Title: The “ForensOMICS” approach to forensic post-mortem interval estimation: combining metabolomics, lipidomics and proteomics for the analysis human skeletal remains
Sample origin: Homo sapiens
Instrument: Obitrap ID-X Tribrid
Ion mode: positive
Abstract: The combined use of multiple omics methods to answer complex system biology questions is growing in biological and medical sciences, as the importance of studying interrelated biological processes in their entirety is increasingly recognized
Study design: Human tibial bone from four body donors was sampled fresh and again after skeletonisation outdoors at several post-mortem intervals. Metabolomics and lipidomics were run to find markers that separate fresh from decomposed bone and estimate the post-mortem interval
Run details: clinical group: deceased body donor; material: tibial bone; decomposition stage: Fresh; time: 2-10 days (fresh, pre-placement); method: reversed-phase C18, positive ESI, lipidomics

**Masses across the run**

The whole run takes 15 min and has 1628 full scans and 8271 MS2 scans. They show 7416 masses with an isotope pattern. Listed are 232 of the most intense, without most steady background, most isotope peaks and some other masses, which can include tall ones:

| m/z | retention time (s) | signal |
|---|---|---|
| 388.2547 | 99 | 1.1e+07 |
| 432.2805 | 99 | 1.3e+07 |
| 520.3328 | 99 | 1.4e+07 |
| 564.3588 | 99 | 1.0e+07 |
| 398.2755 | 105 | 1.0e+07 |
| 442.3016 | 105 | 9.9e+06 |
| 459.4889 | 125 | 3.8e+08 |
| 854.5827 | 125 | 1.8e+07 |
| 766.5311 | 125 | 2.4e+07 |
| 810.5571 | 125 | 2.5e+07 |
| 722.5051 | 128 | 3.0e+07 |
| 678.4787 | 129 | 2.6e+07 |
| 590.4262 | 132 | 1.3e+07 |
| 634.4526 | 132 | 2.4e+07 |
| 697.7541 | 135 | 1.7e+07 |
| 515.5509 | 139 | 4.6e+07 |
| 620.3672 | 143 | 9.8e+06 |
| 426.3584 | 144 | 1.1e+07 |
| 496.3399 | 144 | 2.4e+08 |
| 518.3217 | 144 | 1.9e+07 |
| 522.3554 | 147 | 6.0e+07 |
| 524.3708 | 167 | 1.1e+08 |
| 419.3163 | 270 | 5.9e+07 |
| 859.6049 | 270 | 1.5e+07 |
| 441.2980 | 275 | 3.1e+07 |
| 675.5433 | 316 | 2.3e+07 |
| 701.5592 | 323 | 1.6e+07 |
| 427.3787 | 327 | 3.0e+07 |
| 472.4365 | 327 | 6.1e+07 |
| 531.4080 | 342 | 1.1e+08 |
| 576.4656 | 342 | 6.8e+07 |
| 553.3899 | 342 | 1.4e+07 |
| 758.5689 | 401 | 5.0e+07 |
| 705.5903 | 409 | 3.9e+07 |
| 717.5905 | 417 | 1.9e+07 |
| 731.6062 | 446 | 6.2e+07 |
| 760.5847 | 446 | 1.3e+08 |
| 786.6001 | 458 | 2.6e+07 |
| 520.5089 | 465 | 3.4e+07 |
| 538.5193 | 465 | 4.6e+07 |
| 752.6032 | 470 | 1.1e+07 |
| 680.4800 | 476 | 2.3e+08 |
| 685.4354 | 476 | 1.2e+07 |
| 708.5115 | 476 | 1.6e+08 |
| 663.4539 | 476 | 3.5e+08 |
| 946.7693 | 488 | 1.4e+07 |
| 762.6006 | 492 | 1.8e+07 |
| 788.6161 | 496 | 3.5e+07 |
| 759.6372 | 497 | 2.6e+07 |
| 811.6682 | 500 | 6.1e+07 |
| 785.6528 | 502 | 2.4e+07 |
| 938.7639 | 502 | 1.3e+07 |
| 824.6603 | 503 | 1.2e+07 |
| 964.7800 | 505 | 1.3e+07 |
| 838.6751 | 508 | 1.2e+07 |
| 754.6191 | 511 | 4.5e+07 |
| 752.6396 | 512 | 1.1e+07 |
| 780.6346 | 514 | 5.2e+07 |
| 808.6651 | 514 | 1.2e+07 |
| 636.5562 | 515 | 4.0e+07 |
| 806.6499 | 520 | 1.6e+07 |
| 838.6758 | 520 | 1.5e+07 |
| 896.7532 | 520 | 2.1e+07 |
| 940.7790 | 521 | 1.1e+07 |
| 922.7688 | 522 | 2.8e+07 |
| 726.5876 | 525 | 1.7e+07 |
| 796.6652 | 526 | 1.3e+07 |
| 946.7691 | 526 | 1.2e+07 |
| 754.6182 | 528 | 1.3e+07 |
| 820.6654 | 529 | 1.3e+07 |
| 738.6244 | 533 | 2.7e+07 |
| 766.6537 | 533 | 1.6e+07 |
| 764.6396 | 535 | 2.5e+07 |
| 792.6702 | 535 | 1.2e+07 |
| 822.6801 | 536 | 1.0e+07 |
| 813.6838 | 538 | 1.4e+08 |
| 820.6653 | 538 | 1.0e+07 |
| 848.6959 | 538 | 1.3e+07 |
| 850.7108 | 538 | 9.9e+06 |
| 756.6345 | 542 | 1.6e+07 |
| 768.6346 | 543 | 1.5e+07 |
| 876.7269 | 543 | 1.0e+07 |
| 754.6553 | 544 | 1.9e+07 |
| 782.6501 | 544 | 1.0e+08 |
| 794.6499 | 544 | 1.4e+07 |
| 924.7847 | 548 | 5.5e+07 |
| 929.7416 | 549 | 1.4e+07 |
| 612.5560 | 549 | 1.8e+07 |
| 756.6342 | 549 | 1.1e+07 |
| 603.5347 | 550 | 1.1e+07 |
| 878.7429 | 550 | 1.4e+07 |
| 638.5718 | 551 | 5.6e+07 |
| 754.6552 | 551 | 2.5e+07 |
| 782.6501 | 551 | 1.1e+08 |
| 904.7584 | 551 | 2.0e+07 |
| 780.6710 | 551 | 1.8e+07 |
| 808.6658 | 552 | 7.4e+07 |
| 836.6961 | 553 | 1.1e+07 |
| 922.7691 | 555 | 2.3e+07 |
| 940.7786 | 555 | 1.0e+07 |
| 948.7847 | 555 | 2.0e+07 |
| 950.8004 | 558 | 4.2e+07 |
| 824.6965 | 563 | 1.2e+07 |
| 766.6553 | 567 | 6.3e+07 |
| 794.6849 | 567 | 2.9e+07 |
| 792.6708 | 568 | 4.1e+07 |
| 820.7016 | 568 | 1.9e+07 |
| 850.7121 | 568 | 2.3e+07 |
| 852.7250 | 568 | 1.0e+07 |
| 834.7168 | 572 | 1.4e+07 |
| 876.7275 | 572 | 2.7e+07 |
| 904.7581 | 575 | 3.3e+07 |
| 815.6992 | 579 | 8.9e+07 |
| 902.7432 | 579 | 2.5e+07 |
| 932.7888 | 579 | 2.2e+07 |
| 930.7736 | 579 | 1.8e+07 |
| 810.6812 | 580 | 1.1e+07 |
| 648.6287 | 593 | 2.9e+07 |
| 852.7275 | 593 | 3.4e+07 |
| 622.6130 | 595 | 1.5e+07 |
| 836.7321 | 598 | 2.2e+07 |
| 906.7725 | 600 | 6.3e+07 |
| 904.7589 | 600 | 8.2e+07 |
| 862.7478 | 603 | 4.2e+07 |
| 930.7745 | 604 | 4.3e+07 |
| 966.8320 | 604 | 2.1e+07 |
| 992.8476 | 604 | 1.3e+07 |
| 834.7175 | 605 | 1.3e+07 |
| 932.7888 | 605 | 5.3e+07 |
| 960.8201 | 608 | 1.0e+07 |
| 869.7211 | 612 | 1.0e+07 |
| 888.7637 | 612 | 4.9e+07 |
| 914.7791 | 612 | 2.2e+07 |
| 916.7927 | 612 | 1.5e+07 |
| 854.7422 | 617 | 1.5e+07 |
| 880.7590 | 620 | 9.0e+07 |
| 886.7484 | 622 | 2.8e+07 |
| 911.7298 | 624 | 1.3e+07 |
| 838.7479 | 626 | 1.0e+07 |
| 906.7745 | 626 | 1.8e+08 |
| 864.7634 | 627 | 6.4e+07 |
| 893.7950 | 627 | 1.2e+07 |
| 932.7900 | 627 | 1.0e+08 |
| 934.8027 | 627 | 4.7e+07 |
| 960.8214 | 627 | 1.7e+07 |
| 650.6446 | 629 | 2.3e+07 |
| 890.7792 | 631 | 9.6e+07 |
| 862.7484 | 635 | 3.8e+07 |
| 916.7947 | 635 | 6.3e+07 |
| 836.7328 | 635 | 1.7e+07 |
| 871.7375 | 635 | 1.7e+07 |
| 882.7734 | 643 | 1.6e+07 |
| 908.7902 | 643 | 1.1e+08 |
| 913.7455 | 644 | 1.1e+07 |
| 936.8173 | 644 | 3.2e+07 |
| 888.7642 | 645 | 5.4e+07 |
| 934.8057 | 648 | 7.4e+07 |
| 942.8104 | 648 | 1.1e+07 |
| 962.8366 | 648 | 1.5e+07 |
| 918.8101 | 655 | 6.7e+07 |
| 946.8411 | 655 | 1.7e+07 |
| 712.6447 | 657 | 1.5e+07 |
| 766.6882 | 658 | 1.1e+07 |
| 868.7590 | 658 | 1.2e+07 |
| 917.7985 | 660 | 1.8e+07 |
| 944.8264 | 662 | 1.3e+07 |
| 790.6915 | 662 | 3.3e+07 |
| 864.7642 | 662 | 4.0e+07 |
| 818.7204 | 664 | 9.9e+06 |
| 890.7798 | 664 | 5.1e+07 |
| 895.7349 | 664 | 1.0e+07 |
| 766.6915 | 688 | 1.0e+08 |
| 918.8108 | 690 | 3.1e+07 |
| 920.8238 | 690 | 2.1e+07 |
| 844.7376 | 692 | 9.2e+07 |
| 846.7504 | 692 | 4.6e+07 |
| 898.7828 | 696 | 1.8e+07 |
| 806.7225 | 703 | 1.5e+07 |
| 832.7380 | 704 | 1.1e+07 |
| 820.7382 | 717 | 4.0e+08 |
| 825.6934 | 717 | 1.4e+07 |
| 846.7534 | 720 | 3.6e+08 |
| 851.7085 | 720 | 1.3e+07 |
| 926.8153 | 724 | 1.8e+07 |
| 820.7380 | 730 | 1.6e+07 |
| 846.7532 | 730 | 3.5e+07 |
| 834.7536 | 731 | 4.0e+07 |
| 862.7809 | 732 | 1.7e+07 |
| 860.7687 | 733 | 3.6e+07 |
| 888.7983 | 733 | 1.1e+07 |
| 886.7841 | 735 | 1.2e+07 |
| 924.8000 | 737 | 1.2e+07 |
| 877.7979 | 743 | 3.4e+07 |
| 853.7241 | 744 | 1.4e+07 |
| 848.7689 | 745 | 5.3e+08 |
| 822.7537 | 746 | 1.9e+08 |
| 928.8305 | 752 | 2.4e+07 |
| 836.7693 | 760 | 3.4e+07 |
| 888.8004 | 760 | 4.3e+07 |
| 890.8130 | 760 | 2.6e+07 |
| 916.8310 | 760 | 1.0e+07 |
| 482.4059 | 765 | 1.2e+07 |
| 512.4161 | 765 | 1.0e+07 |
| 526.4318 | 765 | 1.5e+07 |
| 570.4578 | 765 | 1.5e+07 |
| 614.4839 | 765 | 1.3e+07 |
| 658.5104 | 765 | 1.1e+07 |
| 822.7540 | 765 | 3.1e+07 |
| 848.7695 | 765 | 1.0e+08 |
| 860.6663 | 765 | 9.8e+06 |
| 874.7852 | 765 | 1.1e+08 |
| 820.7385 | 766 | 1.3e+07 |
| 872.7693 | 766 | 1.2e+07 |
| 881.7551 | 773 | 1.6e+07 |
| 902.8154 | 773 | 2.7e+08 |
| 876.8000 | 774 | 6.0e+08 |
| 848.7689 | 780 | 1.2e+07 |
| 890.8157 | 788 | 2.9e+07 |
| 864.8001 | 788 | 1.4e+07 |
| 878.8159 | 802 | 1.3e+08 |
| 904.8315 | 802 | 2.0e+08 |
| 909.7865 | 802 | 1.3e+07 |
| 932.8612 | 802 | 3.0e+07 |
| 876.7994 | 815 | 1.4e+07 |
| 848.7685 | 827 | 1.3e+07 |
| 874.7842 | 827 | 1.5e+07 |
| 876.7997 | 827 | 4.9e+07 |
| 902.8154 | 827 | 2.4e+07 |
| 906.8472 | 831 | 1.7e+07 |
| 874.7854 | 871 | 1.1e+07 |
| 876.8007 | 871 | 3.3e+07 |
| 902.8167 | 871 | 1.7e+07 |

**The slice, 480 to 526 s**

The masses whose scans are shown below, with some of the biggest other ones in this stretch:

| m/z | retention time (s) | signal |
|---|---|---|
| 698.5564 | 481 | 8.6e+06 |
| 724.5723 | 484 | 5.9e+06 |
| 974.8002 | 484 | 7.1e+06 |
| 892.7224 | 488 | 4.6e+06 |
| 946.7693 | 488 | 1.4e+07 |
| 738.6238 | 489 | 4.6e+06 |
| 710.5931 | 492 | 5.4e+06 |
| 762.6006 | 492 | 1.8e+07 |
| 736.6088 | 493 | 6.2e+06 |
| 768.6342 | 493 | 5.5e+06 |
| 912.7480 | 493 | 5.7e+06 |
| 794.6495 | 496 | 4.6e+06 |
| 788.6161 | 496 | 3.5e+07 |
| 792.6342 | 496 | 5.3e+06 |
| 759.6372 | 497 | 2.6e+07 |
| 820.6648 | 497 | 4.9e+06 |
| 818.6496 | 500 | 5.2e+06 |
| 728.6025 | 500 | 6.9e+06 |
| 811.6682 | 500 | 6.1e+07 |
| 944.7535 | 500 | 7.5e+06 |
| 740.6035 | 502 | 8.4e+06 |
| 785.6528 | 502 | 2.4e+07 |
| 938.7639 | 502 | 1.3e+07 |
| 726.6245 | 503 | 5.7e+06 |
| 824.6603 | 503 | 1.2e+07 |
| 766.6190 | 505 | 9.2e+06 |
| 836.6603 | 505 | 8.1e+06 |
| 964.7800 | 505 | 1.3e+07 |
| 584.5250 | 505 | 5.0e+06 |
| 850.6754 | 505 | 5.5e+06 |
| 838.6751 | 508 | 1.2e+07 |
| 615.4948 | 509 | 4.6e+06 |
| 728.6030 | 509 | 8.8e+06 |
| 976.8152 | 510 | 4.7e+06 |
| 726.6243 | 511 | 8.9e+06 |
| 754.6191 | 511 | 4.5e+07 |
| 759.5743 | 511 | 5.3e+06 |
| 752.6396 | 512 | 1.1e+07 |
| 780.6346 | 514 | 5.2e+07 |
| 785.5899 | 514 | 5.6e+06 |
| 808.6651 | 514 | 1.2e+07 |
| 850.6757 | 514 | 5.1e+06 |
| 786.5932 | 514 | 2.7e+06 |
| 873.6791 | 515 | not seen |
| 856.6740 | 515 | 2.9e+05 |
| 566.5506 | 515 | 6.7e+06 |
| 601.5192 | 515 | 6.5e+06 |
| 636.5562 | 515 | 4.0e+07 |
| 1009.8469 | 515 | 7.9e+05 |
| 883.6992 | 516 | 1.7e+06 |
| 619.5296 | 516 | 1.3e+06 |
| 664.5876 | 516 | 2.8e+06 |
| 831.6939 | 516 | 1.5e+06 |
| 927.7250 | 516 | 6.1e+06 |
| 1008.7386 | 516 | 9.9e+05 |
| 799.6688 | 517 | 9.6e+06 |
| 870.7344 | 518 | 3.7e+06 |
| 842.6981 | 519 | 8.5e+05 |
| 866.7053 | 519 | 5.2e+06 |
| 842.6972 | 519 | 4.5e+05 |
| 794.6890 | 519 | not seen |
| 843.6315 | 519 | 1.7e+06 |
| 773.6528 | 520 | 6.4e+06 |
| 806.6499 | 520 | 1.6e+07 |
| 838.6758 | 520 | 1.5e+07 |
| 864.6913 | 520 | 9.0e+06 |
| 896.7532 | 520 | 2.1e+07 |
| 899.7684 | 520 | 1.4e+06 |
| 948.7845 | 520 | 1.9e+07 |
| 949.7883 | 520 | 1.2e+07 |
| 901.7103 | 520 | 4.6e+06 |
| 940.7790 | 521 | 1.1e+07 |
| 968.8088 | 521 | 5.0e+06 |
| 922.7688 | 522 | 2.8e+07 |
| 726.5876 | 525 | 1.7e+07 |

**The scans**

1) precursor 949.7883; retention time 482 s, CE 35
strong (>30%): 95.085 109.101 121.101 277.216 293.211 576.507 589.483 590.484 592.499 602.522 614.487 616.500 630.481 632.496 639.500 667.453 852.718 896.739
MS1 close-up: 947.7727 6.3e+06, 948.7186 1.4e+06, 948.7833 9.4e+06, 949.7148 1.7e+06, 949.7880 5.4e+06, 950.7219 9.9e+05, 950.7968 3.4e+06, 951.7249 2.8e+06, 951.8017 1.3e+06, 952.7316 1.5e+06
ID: Small ions: 121.101 C9H13+, 109.101 C8H13+, 95.085 C7H11+. No confident formula. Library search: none.

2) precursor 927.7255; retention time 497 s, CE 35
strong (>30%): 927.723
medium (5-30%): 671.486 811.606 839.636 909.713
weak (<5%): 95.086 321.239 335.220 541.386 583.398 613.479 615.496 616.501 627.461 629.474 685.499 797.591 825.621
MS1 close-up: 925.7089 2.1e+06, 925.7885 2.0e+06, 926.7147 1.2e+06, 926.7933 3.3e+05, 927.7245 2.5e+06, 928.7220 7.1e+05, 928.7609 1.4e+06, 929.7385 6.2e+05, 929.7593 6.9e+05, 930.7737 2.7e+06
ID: Ion C55H100NaO9+, likely [M+Na]+ of C55H100O9; structure open. Estimated probability 0.76. Likely class: Glycerolipids.
Peaks: 95.086 C7H11+; 321.239 C18H34NaO3+; 541.386 C32H54NaO5+; 583.398 C34H56NaO6+; 671.486 C39H68NaO7+; 685.499 C40H70NaO7+; 797.591 C47H82NaO8+; 811.606 C48H84NaO8+; 825.621 C49H86NaO8+; 839.636 C50H88NaO8+; 909.713 C55H98NaO8+; 927.723 C55H100NaO9+ precursor

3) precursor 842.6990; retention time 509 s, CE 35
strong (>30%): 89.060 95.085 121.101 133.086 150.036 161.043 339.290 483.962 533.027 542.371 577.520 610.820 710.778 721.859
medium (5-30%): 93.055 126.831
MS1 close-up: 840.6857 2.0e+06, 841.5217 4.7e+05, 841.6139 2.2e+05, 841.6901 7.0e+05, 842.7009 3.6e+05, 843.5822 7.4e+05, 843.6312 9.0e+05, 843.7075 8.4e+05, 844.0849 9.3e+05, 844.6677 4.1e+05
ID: Small ions: 121.101 C9H13+, 95.085 C7H11+, 89.060 C4H9O2+. No confident formula. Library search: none.

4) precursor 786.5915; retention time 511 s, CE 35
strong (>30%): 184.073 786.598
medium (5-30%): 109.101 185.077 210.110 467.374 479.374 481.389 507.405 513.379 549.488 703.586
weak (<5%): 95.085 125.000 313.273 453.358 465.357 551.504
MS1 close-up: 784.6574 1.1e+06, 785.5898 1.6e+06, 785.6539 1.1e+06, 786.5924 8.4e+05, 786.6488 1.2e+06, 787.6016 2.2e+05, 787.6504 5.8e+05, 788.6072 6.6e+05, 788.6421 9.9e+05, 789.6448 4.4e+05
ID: Small ions: 109.101 C8H13+, 95.085 C7H11+. No confident formula. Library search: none. The spectrum may be mixed.

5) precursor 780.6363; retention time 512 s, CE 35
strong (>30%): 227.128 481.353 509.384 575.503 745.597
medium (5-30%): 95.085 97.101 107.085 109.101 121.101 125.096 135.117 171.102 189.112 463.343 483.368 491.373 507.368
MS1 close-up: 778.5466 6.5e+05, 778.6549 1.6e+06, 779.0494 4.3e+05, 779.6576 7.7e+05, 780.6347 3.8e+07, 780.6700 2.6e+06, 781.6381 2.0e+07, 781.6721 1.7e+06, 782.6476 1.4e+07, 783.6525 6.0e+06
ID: Best ion formula, uncertain: C46H86NO8+.
Peaks: 95.085 C7H11+; 97.101 C7H13+; 107.085 C8H11+; 109.101 C8H13+; 121.101 C9H13+; 125.096 C8H13O+; 135.117 C10H15+; 171.102 C9H15O3+; 189.112 C9H17O4+; 227.128 C12H19O4+; 463.343 C28H47O5+; 481.353 C28H49O6+; 483.368 C28H51O6+; 491.373 C30H51O5+; 507.368 C30H51O6+; 509.384 C30H53O6+; 575.503 C37H67O4+; 745.597 C46H81O7+

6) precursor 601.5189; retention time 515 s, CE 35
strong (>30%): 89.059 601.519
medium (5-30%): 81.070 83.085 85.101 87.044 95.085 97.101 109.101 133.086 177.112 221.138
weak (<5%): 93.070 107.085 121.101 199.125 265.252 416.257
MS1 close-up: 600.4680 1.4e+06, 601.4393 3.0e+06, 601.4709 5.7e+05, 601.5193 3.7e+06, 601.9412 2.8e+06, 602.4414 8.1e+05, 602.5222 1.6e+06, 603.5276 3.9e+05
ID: Best ion formula, uncertain: C39H69O4+. The spectrum may be mixed.
Peaks: 81.070 C6H9+; 83.085 C6H11+; 85.101 C6H13+; 87.044 C4H7O2+; 93.070 C7H9+; 95.085 C7H11+; 97.101 C7H13+; 107.085 C8H11+; 109.101 C8H13+; 121.101 C9H13+; 265.252 C18H33O+; 601.519 C39H69O4+ precursor

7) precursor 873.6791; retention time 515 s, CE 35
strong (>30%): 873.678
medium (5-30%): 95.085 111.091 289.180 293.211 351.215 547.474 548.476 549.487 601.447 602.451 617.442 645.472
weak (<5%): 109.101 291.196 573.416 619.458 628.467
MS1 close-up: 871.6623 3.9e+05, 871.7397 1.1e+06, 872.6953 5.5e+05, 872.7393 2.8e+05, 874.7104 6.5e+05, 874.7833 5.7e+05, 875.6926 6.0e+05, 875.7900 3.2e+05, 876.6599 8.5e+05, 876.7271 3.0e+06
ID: Small ions: 111.091 C6H11N2+, 109.101 C8H13+, 95.085 C7H11+. No confident formula. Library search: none.

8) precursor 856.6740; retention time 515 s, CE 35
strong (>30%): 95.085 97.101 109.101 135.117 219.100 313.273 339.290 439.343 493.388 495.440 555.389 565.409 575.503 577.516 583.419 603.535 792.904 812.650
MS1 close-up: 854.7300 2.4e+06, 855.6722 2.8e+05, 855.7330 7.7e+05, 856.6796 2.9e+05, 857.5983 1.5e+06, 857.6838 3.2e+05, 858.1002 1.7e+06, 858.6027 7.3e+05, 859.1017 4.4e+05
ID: Small ions: 135.117 C10H15+, 109.101 C8H13+, 97.101 C7H13+, 95.085 C7H11+. No confident formula. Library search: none.

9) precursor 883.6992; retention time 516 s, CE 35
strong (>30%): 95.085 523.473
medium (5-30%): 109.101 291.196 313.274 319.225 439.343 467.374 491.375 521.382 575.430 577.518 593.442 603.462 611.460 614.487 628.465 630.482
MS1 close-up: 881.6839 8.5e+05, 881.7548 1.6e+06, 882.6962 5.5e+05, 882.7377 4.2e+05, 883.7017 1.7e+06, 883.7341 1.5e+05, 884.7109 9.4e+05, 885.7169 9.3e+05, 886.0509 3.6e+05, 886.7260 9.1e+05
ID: Small ions: 109.101 C8H13+, 95.085 C7H11+. No confident formula. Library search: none.

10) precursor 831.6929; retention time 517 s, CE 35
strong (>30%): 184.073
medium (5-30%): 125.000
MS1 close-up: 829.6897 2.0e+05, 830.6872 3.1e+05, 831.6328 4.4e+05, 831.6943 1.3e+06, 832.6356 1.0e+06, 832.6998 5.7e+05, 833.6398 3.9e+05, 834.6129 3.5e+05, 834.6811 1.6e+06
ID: Ion C47H96N2O7P+, likely [M+H]+ of C47H95N2O7P; structure open. This scan alone may not settle the call. Estimated probability 0.77.
Peaks: 125.000 C2H6O4P+; 184.073 C5H15NO4P+

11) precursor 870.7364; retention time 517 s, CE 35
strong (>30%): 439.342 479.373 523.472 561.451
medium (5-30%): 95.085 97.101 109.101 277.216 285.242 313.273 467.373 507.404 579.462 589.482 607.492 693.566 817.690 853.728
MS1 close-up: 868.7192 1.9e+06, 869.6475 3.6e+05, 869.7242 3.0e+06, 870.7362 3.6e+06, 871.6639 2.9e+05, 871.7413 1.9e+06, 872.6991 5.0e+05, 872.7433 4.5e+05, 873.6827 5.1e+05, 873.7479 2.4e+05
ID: Small ions: 109.101 C8H13+, 97.101 C7H13+, 95.085 C7H11+. No confident formula. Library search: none.

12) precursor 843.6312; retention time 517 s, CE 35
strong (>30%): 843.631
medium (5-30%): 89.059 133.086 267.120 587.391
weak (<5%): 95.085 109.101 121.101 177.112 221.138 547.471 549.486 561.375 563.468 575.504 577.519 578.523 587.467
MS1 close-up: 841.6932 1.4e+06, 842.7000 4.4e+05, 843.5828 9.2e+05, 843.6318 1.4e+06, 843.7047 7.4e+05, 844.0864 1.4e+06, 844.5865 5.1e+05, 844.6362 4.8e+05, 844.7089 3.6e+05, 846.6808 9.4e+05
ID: Best ion formula, uncertain: C49H88NaO9+. The spectrum may be mixed.
Peaks: 95.085 C7H11+; 109.101 C8H13+; 121.101 C9H13+; 267.120 C12H20NaO5+; 547.471 C35H63O4+; 563.468 C35H63O5+; 575.504 C37H67O4+; 577.519 C37H69O4+; 587.391 C33H56NaO7+; 587.467 C37H63O5+; 843.631 C49H88NaO9+ precursor

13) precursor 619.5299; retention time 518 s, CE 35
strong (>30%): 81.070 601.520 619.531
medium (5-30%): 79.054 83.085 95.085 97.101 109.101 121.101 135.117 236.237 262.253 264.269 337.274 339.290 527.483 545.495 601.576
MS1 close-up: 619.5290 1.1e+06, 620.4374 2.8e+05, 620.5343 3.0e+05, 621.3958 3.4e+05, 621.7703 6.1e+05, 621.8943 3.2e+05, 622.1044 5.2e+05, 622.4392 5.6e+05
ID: Best ion formula, uncertain: C39H71O5+.
Peaks: 79.054 C6H7+; 81.070 C6H9+; 83.085 C6H11+; 95.085 C7H11+; 97.101 C7H13+; 109.101 C8H13+; 121.101 C9H13+; 135.117 C10H15+; 337.274 C21H37O3+; 527.483 C36H63O2+; 601.520 C39H69O4+; 619.531 C39H71O5+ precursor

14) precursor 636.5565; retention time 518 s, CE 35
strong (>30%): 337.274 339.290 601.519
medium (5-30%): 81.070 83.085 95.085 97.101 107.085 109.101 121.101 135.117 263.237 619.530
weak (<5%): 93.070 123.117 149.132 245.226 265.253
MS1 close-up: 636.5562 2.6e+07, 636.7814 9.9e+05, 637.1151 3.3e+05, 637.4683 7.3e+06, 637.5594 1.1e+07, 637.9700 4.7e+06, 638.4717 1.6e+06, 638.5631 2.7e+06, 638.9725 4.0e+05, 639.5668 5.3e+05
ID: Level 3: DG 18:1_18:2 | C39H70O5 | [M+NH4]+. Double-bond positions are not determined.
Peaks: 81.070 C6H9+; 83.085 C6H11+; 93.070 C7H9+; 95.085 C7H11+; 97.101 C7H13+; 107.085 C8H11+; 109.101 C8H13+; 121.101 C9H13+; 135.117 C10H15+; 263.237 C18H31O+; 337.274 C21H37O3+; 339.290 C21H39O3+; 601.519 C39H69O4+; 619.530 C39H71O5+

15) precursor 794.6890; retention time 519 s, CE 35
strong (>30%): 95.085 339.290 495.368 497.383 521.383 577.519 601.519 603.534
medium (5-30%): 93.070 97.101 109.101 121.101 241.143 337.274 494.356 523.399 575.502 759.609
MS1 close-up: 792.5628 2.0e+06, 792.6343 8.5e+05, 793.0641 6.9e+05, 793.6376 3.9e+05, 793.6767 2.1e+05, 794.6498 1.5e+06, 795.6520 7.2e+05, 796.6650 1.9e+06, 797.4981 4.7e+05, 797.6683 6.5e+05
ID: Best ion formula, uncertain: C48H92NO7+.
Peaks: 93.070 C7H9+; 95.085 C7H11+; 97.101 C7H13+; 109.101 C8H13+; 121.101 C9H13+; 241.143 C13H21O4+; 337.274 C21H37O3+; 339.290 C21H39O3+; 495.368 C29H51O6+; 497.383 C29H53O6+; 523.399 C31H55O6+; 575.502 C37H67O4+; 577.519 C37H69O4+; 603.534 C39H71O4+

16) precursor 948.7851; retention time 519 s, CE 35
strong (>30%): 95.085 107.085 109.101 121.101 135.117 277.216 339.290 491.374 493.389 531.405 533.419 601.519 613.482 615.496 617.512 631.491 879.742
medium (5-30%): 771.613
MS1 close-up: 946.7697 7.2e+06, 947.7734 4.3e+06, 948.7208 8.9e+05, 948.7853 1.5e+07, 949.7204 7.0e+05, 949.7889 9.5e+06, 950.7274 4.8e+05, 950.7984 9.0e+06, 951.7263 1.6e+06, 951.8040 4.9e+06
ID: Best ion formula, uncertain: C57H106NO9+. Estimated probability 0.69.
Peaks: 95.085 C7H11+; 107.085 C8H11+; 109.101 C8H13+; 121.101 C9H13+; 135.117 C10H15+; 277.216 C18H29O2+; 339.290 C21H39O3+; 491.374 C30H51O5+; 493.389 C30H53O5+; 531.405 C33H55O5+; 533.419 C33H57O5+; 601.519 C39H69O4+; 615.496 C39H67O5+; 617.512 C39H69O5+; 631.491 C39H67O6+

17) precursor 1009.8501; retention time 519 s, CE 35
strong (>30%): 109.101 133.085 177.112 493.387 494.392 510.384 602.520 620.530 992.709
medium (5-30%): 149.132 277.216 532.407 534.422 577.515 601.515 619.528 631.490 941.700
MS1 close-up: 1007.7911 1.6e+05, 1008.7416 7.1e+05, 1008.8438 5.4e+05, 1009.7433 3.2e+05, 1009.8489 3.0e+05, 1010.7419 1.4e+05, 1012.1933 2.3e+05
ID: Small ions: 149.132 C11H17+, 109.101 C8H13+. No confident formula. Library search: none. The spectrum may be mixed.

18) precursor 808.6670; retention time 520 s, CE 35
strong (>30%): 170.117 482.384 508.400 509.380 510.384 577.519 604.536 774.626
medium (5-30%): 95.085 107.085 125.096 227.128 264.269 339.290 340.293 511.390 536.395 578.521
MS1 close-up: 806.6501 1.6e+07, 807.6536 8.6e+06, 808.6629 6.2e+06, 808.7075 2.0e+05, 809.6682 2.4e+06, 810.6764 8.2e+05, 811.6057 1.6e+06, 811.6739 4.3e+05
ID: Best ion formula, uncertain: C48H90NO8+. Estimated probability 0.55.
Peaks: 95.085 C7H11+; 107.085 C8H11+; 125.096 C8H13O+; 170.117 C9H16NO2+; 227.128 C12H19O4+; 264.269 C18H34N+; 339.290 C21H39O3+; 482.384 C28H52NO5+; 508.400 C30H54NO5+; 536.395 C31H54NO6+; 577.519 C37H69O4+; 774.626 C47H84NO7+

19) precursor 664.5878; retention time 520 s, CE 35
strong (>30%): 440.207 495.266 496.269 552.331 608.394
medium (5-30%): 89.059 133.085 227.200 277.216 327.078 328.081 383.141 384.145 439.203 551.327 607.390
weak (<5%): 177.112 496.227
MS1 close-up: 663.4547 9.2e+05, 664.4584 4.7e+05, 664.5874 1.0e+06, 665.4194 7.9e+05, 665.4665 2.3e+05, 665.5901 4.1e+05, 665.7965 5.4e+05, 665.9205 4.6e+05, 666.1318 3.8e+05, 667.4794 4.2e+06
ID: Best ion formula, uncertain: C39H79NNaO5+. This ion alone may not settle the call. Some main peaks are unassigned, so the spectrum may be mixed.

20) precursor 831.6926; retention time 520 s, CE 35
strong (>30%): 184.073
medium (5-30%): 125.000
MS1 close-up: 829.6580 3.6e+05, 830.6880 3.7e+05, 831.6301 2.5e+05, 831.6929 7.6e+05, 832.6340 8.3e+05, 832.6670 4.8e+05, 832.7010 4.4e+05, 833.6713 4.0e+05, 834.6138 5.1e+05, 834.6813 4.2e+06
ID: Ion C47H96N2O7P+, likely [M+H]+ of C47H95N2O7P; structure open. This scan alone may not settle the call. Estimated probability 0.77.
Peaks: 125.000 C2H6O4P+; 184.073 C5H15NO4P+

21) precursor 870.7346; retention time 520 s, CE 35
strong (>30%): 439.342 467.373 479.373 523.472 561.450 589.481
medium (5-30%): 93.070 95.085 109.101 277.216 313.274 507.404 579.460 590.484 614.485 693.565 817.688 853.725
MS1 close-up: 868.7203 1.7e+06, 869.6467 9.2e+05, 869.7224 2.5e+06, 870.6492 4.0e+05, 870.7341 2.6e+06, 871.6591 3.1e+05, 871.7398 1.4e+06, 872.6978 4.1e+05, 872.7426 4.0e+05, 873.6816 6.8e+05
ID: Small ions: 109.101 C8H13+, 95.085 C7H11+, 93.070 C7H9+. No confident formula. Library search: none.

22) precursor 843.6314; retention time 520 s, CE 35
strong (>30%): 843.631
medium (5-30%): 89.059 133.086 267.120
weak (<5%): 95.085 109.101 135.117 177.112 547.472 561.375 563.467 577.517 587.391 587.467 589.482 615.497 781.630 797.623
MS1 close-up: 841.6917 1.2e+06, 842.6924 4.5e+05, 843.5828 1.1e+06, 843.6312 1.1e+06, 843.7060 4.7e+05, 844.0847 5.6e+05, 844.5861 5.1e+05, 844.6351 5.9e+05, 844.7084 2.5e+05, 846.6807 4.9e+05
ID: Best ion formula, uncertain: C49H88NaO9+. The spectrum may be mixed.
Peaks: 95.085 C7H11+; 109.101 C8H13+; 135.117 C10H15+; 267.120 C12H20NaO5+; 547.472 C35H63O4+; 563.467 C35H63O5+; 587.391 C33H56NaO7+; 587.467 C37H63O5+; 589.482 C37H65O5+; 615.497 C39H67O5+; 781.630 C48H86NaO6+; 797.623 C48H86NaO7+; 843.631 C49H88NaO9+ precursor

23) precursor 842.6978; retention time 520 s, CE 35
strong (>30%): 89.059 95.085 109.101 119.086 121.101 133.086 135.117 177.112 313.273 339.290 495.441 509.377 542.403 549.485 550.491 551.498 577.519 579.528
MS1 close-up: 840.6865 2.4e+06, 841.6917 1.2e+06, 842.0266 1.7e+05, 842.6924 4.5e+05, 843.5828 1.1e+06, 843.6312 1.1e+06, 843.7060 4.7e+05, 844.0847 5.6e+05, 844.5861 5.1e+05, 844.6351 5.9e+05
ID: Best ion formula, uncertain: C49H97NO7P+. This scan alone may not settle the call. Estimated probability 0.70.
Peaks: 95.085 C7H11+; 109.101 C8H13+; 119.086 C9H11+; 121.101 C9H13+; 135.117 C10H15+; 313.273 C19H37O3+; 339.290 C21H39O3+; 495.441 C31H59O4+; 549.485 C35H65O4+; 577.519 C37H69O4+

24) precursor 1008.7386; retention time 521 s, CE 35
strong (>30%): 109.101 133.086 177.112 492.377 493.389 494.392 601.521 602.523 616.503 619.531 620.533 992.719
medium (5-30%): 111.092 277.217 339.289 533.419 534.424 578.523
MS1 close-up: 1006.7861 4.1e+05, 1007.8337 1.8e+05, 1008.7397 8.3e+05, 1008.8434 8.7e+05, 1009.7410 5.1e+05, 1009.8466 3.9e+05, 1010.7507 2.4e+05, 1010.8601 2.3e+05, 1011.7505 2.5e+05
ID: Small ions: 111.092 C6H11N2+, 109.101 C8H13+. No confident formula. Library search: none. The spectrum may be mixed.

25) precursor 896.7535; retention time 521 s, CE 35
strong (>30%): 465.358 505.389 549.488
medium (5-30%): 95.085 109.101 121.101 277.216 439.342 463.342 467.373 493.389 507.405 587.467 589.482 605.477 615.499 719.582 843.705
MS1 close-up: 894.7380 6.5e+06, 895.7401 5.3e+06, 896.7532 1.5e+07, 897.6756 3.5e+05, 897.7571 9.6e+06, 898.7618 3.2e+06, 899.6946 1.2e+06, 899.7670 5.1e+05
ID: Small ions: 121.101 C9H13+, 109.101 C8H13+, 95.085 C7H11+. No confident formula. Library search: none.

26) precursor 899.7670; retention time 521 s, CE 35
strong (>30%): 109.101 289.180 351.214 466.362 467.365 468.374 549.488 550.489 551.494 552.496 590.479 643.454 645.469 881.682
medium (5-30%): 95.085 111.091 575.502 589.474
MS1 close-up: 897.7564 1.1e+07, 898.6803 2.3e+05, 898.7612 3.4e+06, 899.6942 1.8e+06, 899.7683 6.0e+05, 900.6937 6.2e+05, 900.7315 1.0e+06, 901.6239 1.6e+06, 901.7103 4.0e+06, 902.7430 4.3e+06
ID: Small ions: 111.091 C6H11N2+, 109.101 C8H13+, 95.085 C7H11+. No confident formula. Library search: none. The spectrum may be mixed.

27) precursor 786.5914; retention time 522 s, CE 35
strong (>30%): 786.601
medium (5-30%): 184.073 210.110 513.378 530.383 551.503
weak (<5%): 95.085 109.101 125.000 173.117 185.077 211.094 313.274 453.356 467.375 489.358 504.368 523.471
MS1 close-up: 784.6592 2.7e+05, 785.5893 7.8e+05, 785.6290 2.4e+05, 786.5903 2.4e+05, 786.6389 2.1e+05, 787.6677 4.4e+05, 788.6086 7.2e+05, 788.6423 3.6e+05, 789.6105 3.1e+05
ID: Small ions: 173.117 C9H17O3+, 109.101 C8H13+, 95.085 C7H11+. No confident formula. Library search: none.

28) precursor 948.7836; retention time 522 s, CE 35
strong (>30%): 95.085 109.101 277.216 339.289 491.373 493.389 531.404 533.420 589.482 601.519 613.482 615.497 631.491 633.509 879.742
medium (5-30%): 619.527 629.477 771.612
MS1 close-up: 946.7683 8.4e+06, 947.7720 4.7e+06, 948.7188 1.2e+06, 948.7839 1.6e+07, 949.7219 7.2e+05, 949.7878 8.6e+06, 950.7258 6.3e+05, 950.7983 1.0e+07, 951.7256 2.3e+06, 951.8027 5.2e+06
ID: Best ion formula, uncertain: C57H106NO9+.
Peaks: 95.085 C7H11+; 109.101 C8H13+; 277.216 C18H29O2+; 339.289 C21H39O3+; 491.373 C30H51O5+; 493.389 C30H53O5+; 531.404 C33H55O5+; 533.420 C33H57O5+; 589.482 C37H65O5+; 601.519 C39H69O4+; 615.497 C39H67O5+; 619.527 C39H71O5+; 631.491 C39H67O6+; 633.509 C39H69O6+

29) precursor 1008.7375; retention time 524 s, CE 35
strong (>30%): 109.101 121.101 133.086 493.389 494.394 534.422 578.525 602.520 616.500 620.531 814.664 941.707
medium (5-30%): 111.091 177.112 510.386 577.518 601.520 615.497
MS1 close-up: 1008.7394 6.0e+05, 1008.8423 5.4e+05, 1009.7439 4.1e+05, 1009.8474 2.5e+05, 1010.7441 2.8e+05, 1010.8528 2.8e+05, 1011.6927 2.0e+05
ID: Small ions: 121.101 C9H13+, 111.091 C6H11N2+, 109.101 C8H13+. No confident formula. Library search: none.

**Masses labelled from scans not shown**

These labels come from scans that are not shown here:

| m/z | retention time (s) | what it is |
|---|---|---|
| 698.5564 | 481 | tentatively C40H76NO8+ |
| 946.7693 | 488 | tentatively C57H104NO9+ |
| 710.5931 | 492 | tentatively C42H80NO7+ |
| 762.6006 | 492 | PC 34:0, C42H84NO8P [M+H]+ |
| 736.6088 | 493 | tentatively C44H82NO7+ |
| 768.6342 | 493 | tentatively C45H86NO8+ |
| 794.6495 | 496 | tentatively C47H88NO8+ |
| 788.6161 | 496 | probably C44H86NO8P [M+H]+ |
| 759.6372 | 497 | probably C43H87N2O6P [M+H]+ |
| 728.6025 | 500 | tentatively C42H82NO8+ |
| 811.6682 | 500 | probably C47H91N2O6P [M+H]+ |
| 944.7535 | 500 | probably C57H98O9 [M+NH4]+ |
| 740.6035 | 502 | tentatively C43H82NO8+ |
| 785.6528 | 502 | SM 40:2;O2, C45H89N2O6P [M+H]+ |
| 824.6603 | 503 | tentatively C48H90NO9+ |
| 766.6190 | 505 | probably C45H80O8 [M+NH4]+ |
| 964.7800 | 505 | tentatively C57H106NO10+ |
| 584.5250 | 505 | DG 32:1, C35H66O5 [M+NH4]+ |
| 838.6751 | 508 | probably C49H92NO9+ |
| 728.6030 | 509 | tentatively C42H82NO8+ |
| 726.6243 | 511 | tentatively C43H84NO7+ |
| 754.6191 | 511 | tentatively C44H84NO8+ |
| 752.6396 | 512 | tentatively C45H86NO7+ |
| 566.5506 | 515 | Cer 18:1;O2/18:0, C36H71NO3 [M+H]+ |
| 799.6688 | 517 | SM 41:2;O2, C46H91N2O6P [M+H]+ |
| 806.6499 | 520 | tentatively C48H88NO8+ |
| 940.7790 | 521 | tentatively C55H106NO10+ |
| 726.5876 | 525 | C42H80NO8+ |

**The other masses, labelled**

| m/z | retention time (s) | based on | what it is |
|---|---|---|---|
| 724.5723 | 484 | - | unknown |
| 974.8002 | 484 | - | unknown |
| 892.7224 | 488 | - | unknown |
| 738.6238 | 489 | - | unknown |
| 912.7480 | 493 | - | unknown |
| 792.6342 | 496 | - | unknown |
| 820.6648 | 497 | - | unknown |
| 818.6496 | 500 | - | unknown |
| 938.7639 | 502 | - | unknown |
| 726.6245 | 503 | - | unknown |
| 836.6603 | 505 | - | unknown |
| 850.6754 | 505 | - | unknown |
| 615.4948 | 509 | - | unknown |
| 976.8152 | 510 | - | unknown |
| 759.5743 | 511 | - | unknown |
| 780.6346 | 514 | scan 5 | tentatively C46H86NO8+ |
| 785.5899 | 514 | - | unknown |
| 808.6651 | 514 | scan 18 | tentatively C48H90NO8+ |
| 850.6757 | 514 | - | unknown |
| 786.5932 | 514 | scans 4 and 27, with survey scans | probably an isotope peak of 785.5899 |
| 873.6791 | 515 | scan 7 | unknown |
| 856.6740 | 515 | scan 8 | unknown |
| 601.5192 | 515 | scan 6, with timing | C39H69O4+, probably an in-source fragment of the molecule that gives 636.5562 (DG 18:1_18:2) |
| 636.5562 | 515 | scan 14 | DG 18:1_18:2, C39H70O5 [M+NH4]+ |
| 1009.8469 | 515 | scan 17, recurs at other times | unknown (perhaps background, or a peak's tail) |
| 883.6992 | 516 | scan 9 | unknown |
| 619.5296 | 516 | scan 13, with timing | probably [M+H]+ of the molecule that gives 636.5562 (DG 18:1_18:2) |
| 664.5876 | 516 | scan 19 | tentatively C39H79NNaO5+ (the spectrum may be mixed) |
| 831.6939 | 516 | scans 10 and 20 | probably C47H95N2O7P [M+H]+ |
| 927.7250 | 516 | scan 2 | probably C55H100O9 [M+Na]+ |
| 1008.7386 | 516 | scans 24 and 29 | unknown |
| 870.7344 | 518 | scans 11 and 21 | unknown |
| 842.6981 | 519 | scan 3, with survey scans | probably an isotope peak of 841.6928 |
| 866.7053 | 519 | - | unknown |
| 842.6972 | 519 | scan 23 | tentatively C49H97NO7P+ |
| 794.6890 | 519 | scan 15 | tentatively C48H92NO7+ (not in the survey scan, so doubtful) |
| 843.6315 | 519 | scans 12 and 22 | tentatively C49H88NaO9+ (the spectrum may be mixed) |
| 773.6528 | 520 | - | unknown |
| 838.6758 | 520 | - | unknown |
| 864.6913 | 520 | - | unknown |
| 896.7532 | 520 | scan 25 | unknown |
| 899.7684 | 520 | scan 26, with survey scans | probably an isotope peak of 896.7532 |
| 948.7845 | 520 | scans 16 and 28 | tentatively C57H106NO9+ |
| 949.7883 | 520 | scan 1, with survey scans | probably an isotope peak of 948.7845 |
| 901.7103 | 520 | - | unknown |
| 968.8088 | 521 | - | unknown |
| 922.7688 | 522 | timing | probably [M+NH4]+ of the molecule that gives 927.7250 (C55H100O9) |

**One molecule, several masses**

- At 515 s, 3 masses probably come from one molecule, DG 18:1_18:2 (C39H70O5): 636.5562 [M+NH4]+, 619.5296 [M+H]+ and 601.5192 fragment.
- At 516 s, 2 masses probably come from one molecule, C55H100O9: 927.7250 [M+Na]+ and 922.7688 [M+NH4]+.